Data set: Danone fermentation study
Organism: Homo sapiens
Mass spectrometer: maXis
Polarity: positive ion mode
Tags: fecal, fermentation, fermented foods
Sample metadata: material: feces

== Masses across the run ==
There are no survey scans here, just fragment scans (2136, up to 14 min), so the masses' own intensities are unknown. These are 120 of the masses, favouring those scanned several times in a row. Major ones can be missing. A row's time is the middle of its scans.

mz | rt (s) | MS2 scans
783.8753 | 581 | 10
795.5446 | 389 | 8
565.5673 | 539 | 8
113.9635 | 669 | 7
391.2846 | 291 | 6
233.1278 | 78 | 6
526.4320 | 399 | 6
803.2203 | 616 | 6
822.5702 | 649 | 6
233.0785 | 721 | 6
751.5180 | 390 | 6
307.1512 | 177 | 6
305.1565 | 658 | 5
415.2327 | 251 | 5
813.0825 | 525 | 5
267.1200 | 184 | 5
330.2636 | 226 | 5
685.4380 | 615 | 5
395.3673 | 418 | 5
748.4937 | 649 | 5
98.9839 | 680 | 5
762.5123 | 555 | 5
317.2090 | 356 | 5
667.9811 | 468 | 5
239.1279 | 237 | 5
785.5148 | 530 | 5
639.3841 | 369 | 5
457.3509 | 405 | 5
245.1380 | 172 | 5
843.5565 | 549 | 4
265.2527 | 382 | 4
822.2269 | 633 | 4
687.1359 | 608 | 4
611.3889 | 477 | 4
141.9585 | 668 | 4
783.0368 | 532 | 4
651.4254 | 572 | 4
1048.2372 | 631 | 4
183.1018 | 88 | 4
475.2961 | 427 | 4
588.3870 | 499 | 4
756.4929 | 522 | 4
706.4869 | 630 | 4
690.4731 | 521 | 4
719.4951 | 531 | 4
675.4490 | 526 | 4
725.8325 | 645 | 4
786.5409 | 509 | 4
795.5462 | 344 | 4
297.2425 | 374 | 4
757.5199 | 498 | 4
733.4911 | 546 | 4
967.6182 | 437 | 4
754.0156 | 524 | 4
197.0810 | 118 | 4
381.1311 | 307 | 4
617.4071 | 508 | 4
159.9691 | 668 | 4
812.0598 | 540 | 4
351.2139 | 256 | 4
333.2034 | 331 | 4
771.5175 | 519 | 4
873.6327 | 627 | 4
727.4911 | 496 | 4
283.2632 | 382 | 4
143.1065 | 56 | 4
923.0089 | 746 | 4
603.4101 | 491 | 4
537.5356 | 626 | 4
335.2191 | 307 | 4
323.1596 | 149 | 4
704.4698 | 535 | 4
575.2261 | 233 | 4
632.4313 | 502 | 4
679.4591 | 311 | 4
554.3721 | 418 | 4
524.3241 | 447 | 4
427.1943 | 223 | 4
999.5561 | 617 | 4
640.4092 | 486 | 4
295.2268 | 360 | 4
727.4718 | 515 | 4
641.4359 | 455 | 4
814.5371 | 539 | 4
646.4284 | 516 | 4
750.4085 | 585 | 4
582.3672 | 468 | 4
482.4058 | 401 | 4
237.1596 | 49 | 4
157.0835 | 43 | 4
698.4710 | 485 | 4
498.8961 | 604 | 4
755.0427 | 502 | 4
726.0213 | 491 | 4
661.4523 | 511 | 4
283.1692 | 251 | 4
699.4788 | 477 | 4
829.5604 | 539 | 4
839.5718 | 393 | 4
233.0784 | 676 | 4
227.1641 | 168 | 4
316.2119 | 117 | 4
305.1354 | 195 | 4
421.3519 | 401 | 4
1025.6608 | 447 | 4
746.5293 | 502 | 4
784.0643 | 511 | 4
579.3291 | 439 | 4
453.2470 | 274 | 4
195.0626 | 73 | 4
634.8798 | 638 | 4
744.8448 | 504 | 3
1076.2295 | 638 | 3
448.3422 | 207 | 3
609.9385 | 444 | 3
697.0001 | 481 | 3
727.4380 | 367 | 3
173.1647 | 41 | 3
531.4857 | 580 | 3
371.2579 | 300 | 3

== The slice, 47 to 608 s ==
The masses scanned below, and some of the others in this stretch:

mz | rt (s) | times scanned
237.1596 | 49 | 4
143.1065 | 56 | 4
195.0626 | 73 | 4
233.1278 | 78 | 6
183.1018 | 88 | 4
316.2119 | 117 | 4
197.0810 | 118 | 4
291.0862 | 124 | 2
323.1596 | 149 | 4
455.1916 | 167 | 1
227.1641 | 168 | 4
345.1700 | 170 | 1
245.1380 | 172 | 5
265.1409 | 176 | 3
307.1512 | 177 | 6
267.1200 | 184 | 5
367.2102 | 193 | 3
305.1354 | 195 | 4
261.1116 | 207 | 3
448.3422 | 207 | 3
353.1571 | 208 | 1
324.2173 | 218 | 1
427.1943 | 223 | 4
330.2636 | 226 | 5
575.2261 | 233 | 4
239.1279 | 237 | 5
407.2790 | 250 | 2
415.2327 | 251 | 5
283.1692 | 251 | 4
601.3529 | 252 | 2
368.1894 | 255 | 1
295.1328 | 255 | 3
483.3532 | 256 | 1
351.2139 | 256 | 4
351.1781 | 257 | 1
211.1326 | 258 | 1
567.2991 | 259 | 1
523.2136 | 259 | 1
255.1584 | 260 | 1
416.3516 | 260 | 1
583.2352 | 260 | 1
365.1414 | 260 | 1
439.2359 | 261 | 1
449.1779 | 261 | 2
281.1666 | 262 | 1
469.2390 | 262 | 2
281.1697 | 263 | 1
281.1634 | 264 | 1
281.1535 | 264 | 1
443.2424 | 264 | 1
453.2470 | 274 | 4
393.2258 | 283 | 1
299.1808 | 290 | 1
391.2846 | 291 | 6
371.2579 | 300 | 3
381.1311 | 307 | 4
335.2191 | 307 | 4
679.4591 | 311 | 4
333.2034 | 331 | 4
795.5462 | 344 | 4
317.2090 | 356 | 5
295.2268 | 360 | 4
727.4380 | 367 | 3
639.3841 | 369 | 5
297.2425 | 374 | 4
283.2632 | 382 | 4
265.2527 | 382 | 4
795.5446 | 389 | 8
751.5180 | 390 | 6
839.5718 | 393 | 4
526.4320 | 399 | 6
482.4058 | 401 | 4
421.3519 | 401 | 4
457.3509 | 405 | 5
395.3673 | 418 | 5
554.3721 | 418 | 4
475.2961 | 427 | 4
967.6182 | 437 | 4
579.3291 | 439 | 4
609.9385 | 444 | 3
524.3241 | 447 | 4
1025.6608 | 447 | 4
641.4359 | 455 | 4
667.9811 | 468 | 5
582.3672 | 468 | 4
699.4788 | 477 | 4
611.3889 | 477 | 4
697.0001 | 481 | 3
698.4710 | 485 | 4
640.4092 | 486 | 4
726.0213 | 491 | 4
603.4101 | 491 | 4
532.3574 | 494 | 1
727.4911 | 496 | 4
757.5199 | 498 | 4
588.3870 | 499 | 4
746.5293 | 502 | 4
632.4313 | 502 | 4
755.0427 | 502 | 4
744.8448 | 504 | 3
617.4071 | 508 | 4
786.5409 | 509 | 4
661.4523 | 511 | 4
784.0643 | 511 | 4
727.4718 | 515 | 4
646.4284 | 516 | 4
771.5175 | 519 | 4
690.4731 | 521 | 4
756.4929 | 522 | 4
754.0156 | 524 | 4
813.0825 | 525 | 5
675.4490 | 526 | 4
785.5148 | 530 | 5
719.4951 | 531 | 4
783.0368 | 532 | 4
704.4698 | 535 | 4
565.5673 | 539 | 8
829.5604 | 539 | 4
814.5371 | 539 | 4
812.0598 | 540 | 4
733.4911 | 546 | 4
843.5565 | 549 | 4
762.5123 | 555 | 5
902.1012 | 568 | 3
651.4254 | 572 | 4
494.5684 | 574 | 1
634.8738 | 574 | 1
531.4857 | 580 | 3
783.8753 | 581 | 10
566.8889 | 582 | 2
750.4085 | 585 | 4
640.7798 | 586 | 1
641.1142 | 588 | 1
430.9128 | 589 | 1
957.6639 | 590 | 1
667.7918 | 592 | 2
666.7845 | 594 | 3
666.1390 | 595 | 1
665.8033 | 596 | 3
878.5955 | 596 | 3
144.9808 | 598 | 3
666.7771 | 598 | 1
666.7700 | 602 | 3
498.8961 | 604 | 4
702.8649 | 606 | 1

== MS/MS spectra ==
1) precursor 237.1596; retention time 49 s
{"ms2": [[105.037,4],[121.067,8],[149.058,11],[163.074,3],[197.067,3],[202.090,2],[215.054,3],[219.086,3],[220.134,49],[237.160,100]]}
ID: Ion formula C13H21N2O2+; adduct and structure open.
Peak formulas, by exact mass:
  m/z 237.160 C13H21N2O2+ (precursor)
  m/z 220.134 C13H18NO2+ (NH3 lost)

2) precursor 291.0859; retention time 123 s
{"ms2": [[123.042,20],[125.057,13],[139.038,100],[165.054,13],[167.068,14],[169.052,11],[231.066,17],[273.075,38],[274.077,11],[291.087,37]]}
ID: Ion formula C15H15O6+; adduct and structure open.
Peak formulas, by exact mass:
  m/z 291.087 C15H15O6+ (precursor)
  m/z 273.075 C15H13O5+ (H2O lost)
  m/z 231.066 C13H11O4+ (C2H4O2 lost)
  m/z 165.054 C9H9O3+
  m/z 139.038 C7H7O3+
Possible structures for C15H14O6 [M+H]+ (probability):
  0.10 epicatechin, Oc1cc(O)c2c(c1)OC(c1ccc(O)c(O)c1)C(O)C2
  0.05 O=C1C=CC(C2Oc3cc(O)cc(O)c3CC2O)CC1=O
  0.05 3`,4,4`,5,7-Pentahydroxyflavan, Oc1cc(O)c2c(c1)OC(c1ccc(O)c(O)c1)CC2O
  0.04 2-(3,4-dihydroxyphenyl)-3,4-dihydro-2H-chromene-3,6,8-triol, Oc1cc(O)c2c(c1)CC(O)C(c1ccc(O)c(O)c1)O2
  0.76 none of these

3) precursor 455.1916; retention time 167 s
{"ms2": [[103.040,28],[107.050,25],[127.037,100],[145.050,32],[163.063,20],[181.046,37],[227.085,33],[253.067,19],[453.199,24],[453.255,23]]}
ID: By mass alone: 107.050 C7H7O+, 103.040 C4H7O3+.

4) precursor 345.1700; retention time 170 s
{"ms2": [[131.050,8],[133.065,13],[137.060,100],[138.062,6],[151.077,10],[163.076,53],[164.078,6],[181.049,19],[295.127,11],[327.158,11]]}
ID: Ion formula C20H25O5+; adduct and structure open. Class: Dibenzylbutane lignans.
Peak formulas, by exact mass:
  m/z 327.158 C20H23O4+ (H2O lost)
  m/z 181.049 C9H9O4+
  m/z 163.076 C10H11O2+
  m/z 137.060 C8H9O2+
  m/z 133.065 C9H9O+
  m/z 131.050 C9H7O+

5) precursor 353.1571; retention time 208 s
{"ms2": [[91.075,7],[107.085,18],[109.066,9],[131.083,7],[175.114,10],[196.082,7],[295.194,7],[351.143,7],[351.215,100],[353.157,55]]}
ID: By mass alone: 107.085 C8H11+, 91.075 C4H11O2+.

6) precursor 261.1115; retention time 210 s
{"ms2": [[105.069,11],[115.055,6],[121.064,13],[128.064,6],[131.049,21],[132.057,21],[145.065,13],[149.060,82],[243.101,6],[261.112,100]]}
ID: Ion formula C15H17O4+; adduct and structure open.
Peak formulas, by exact mass:
  m/z 261.112 C15H17O4+ (precursor)
  m/z 243.101 C15H15O3+ (H2O lost)
  m/z 149.060 C9H9O2+
  m/z 145.065 C10H9O+
  m/z 132.057 C9H8O+•
  m/z 131.049 C9H7O+
  m/z 121.064 C8H9O+
  m/z 115.055 C9H7+

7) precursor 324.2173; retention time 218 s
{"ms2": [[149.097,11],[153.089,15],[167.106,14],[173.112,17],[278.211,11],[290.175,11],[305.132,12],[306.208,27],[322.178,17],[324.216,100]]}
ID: Ion formula probably C18H30NO4+.

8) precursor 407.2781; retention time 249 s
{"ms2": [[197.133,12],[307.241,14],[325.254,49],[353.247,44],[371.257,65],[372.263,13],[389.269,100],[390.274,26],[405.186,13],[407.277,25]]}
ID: Ion formula C24H39O5+; adduct and structure open. Class: Steroids and steroid derivatives.
Peak formulas, by exact mass:
  m/z 407.277 C24H39O5+ (precursor)
  m/z 389.269 C24H37O4+ (H2O lost)
  m/z 371.257 C24H35O3+ (2 H2O lost)
  m/z 353.247 C24H33O2+ (3 H2O lost)
  m/z 325.254 C23H33O+
  m/z 307.241 C23H31+
  m/z 197.133 C15H17+

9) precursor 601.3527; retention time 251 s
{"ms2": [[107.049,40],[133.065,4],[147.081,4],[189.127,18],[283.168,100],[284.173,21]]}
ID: Ion formula probably C38H49O6+.
Peak formulas, by exact mass:
  m/z 283.168 C19H23O2+
  m/z 189.127 C13H17O+
  m/z 147.081 C10H11O+
  m/z 133.065 C9H9O+
  m/z 107.049 C7H7O+

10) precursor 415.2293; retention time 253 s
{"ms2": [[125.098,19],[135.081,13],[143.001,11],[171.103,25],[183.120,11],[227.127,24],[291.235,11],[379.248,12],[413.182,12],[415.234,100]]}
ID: Unknown.

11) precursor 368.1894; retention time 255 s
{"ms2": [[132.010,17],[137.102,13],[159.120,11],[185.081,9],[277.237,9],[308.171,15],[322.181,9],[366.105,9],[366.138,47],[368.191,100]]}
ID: Ion formula probably C19H30NO4S+. The call may need more than this one scan.

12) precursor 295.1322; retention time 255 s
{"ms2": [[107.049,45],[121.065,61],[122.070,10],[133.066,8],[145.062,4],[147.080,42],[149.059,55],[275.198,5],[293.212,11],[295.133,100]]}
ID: Ion formula C19H19O3+; adduct and structure open. A better scan would help confirm this.
Peak formulas, by exact mass:
  m/z 295.133 C19H19O3+ (precursor)
  m/z 149.059 C9H9O2+
  m/z 147.080 C10H11O+
  m/z 121.065 C8H9O+
  m/z 107.049 C7H7O+

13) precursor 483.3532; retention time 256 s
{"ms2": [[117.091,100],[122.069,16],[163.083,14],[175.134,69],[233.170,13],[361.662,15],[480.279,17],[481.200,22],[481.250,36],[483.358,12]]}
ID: Tentatively PPG (8), CC(O)COC(C)COC(C)COC(C)COC(C)COC(C)COC(C)COC(C)CO (C24H50O9, [M+H]+).

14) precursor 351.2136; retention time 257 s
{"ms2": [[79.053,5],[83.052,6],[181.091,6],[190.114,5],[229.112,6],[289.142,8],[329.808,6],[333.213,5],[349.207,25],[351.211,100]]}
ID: By mass alone: 79.053 C6H7+.

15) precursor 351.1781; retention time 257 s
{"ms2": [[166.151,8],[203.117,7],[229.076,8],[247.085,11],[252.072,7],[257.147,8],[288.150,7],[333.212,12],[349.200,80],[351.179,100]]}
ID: Ion formula probably C17H28NaO6+. The call may need more than this one scan.

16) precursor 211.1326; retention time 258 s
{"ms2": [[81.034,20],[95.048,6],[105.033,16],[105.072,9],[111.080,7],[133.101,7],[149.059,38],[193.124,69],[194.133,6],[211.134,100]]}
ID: By mass alone: 133.101 C10H13+, 111.080 C7H11O+.

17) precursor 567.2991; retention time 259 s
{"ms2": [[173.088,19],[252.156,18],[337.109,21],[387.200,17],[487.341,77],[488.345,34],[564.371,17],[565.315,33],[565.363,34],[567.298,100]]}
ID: Ion formula probably C30H47O8S+.

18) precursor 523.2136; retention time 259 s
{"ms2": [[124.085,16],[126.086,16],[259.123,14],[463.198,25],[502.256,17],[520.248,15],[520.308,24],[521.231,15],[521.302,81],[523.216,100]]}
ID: Ion formula probably C24H36NaO11+. A better scan would help confirm this.

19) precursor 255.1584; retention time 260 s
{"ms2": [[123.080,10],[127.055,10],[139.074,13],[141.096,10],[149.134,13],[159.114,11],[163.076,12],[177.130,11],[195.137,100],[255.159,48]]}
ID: Ion formula C14H23O4+; adduct and structure open. A better scan would help confirm this.

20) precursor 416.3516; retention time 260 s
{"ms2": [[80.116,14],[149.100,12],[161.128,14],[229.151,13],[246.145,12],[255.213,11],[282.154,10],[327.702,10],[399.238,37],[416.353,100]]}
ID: Ion formula probably C27H46NO2+.

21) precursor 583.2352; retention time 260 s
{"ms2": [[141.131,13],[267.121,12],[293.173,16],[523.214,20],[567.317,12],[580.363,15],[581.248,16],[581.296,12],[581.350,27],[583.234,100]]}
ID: Ion formula probably C26H40NaO13+. A better scan would help confirm this.

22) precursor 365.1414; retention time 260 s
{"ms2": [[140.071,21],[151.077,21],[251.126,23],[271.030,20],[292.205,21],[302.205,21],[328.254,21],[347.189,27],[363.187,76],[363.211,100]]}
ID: By mass alone: 140.071 C7H10NO2+.

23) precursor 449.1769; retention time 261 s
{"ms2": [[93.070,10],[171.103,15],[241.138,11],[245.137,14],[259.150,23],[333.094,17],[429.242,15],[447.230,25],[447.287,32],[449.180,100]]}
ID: Ion formula probably C21H30NaO9+. A better scan would help confirm this.

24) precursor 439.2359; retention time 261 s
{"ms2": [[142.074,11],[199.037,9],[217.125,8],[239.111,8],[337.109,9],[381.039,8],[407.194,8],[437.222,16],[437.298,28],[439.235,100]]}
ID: No annotation.

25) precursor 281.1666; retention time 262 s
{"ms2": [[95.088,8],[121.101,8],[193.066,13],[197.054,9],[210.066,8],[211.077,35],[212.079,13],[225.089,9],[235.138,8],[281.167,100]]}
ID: By mass alone: 121.101 C9H13+.

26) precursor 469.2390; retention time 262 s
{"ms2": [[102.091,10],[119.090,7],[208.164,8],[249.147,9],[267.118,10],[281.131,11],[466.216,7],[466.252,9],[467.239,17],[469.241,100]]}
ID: By mass alone: 102.091 C5H12NO+.

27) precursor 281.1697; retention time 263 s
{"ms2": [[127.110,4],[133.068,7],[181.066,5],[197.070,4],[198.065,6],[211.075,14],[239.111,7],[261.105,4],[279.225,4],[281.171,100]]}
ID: Not annotated.

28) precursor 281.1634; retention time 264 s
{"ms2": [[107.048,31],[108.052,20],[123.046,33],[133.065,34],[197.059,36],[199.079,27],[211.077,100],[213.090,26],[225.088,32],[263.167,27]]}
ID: No confident match or formula.

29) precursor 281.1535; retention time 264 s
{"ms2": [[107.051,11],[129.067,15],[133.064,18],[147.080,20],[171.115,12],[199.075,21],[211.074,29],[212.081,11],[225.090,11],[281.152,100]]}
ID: Ion formula C19H21O2+; adduct and structure open.

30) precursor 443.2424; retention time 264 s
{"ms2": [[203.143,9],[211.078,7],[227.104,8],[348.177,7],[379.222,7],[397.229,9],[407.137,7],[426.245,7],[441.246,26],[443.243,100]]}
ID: Ion formula C26H35O6+; adduct and structure open. A better scan would help confirm this.

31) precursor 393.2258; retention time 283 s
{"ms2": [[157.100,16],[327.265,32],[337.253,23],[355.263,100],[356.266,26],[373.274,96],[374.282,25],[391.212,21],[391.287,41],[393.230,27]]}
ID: No annotation.

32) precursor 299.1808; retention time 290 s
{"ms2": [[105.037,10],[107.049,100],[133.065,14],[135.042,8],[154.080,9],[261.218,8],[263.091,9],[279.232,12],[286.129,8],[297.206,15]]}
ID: Unknown.

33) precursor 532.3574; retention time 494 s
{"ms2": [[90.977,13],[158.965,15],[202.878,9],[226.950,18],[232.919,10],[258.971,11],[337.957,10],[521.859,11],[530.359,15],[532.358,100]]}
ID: No annotation.

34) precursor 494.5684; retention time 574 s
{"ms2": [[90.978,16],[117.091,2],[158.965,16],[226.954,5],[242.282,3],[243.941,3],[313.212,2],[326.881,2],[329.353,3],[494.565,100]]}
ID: Likely inorganic or metal-containing ion.

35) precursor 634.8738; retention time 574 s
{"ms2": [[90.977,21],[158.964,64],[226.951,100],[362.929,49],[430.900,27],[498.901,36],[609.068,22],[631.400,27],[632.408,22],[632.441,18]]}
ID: Likely salt cluster ion.

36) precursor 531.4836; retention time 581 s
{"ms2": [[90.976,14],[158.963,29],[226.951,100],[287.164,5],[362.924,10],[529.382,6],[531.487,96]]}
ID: Ion formula probably C32H64N2NaO2+. Another ion of the same compound would help confirm this. Much of the strong signal is not assigned to this ion.

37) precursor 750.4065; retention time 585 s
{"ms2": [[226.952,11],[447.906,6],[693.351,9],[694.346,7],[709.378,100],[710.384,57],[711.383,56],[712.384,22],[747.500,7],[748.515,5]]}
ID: Tentative formulas, best first: C39H60NO13+, score 0.26.

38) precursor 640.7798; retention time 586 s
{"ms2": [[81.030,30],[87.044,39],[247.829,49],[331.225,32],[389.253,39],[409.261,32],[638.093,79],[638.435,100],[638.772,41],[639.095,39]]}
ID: By mass alone: 87.044 C4H7O2+.

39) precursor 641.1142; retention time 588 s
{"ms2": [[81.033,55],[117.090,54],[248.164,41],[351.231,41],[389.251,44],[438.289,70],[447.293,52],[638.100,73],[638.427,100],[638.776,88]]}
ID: Ion formula probably C30H25O16+. A better scan would help confirm this. Much of the strong signal is not assigned to this ion.

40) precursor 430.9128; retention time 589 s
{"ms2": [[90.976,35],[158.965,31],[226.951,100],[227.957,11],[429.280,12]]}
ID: Likely salt cluster ion.

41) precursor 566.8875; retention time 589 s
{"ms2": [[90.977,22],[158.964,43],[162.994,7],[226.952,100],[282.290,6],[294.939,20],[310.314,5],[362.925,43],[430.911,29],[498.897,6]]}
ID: Likely salt cluster ion.

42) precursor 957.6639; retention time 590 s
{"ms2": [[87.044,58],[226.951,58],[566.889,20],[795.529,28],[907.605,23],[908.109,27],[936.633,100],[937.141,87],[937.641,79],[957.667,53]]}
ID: By mass alone: 87.044 C4H7O2+.

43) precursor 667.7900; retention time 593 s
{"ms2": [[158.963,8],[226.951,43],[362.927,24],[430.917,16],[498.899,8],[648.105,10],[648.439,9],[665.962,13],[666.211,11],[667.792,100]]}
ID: Likely inorganic or metal-containing ion.

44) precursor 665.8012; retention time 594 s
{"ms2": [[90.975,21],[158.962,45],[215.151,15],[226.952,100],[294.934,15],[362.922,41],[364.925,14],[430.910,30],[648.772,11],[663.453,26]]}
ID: Likely inorganic or metal-containing ion.

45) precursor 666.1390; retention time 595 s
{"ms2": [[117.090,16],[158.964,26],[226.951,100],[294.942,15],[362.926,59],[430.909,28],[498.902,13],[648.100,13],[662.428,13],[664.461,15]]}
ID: Likely inorganic or metal-containing ion.

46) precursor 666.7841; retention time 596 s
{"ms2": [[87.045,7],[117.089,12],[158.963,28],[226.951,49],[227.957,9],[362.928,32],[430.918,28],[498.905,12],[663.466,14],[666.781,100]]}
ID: Likely inorganic or metal-containing ion. A better scan would help confirm this.

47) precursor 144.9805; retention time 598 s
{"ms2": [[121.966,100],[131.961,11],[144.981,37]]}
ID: Likely inorganic or metal-containing ion.

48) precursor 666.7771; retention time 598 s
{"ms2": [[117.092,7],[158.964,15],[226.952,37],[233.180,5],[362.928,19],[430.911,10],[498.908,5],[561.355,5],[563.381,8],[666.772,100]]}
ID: Likely inorganic or metal-containing ion.

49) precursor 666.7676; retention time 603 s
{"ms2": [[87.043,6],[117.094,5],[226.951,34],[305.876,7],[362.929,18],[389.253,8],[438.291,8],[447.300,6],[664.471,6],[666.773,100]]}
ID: Likely inorganic or metal-containing ion. A better scan would help confirm this.

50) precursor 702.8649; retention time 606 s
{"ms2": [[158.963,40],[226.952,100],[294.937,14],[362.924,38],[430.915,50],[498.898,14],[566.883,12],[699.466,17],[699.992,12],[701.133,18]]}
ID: Likely salt cluster ion. A better scan would help confirm this.

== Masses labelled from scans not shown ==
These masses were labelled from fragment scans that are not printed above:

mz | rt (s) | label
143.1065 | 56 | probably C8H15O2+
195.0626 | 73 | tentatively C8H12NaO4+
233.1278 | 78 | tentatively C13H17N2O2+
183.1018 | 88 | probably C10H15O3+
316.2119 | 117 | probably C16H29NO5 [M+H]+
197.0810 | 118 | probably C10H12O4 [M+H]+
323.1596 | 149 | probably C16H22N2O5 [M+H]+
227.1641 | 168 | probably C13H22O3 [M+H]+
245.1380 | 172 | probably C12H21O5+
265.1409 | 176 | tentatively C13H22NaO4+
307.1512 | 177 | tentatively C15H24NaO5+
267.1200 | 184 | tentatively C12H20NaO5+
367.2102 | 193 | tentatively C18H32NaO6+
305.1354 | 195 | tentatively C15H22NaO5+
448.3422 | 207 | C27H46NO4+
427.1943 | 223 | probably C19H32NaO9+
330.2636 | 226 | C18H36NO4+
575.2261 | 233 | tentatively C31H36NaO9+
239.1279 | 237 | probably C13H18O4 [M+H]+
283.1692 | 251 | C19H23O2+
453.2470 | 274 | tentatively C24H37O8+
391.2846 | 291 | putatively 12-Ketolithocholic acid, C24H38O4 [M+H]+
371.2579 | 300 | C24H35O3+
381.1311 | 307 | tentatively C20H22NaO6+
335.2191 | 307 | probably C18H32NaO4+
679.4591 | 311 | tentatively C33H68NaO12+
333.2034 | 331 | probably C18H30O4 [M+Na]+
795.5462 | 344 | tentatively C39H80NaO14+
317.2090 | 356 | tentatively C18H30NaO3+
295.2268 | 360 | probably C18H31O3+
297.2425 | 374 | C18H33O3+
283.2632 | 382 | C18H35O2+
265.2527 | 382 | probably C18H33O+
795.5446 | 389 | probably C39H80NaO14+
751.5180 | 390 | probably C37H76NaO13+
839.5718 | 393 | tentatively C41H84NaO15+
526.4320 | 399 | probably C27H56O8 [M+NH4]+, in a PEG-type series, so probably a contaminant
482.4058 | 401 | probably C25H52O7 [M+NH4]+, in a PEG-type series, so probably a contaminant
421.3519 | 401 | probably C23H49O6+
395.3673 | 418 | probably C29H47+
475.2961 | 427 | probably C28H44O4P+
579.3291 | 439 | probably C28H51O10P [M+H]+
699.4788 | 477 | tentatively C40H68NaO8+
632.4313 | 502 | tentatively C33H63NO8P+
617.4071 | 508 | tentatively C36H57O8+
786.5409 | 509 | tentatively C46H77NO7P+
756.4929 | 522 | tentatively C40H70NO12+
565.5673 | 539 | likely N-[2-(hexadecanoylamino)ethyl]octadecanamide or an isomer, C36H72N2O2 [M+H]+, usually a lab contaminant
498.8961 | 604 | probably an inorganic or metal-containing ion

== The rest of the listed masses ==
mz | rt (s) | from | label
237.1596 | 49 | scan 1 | C13H21N2O2+
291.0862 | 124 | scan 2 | C15H15O6+
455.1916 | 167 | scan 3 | no label
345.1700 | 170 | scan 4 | C20H25O5+
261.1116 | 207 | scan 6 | C15H17O4+
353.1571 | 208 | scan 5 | no label
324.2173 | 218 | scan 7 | tentatively C18H30NO4+
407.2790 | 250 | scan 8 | C24H39O5+
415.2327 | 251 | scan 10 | no label
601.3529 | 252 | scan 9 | tentatively C38H49O6+
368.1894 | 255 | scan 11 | tentatively C19H30NO4S+
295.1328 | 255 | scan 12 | probably C19H19O3+
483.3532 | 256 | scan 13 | tentatively PPG (8), C24H50O9 [M+H]+, usually a lab contaminant
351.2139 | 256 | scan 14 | no label
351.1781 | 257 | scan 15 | tentatively C17H28NaO6+
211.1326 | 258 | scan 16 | no label
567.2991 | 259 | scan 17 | tentatively C30H47O8S+
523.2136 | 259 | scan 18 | tentatively C24H36NaO11+
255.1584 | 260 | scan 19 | probably C14H23O4+
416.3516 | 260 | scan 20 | tentatively C27H46NO2+
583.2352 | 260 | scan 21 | tentatively C26H40NaO13+
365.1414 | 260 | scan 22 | no label
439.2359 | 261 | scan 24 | no label
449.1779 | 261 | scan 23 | tentatively C21H30NaO9+
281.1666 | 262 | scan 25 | no label
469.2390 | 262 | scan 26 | no label
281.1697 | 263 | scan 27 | no label
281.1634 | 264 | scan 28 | no label
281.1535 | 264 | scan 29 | probably C19H21O2+
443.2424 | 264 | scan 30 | probably C26H35O6+
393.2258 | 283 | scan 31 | no label
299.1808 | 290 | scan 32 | no label
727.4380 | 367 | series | likely a PEG-type polymer or detergent, in a series with steps of C2H4O
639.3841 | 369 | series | likely a PEG-type polymer or detergent, in a series with steps of C2H4O
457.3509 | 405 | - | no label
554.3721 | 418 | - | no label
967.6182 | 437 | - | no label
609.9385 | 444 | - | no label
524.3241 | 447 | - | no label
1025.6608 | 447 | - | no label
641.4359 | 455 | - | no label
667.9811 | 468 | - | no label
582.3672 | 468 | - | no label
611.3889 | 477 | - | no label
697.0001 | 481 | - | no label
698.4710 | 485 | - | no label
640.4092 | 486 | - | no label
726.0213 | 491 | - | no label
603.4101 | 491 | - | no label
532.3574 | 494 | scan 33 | no label
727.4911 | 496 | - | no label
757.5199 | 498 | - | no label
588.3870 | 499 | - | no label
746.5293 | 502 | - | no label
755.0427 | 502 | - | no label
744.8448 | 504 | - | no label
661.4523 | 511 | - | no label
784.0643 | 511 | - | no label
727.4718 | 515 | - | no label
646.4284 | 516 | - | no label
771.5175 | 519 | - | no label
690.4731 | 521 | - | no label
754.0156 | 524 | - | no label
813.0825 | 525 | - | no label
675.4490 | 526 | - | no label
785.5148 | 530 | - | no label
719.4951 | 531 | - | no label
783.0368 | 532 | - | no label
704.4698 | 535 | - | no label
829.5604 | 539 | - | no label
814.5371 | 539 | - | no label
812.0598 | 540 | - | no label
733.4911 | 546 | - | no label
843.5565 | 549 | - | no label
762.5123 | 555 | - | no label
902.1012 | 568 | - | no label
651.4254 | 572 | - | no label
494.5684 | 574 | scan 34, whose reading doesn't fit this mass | no label
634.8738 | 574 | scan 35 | probably a salt cluster ion
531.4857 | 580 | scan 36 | tentatively C32H64N2NaO2+ (the spectrum may be mixed)
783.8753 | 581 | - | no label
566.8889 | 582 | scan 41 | probably a salt cluster ion
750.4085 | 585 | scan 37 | no label
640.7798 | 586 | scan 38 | no label
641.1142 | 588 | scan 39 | tentatively C30H25O16+ (the spectrum may be mixed)
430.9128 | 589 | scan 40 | probably a salt cluster ion
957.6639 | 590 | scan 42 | no label
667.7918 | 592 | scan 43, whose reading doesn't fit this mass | no label
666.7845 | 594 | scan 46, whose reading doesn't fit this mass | no label
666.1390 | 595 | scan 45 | probably an inorganic or metal-containing ion
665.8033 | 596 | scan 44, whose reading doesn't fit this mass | no label
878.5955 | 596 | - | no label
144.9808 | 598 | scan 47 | probably an inorganic or metal-containing ion
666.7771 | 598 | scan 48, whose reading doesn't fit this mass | no label
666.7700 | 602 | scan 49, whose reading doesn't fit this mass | no label
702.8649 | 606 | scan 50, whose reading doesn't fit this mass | no label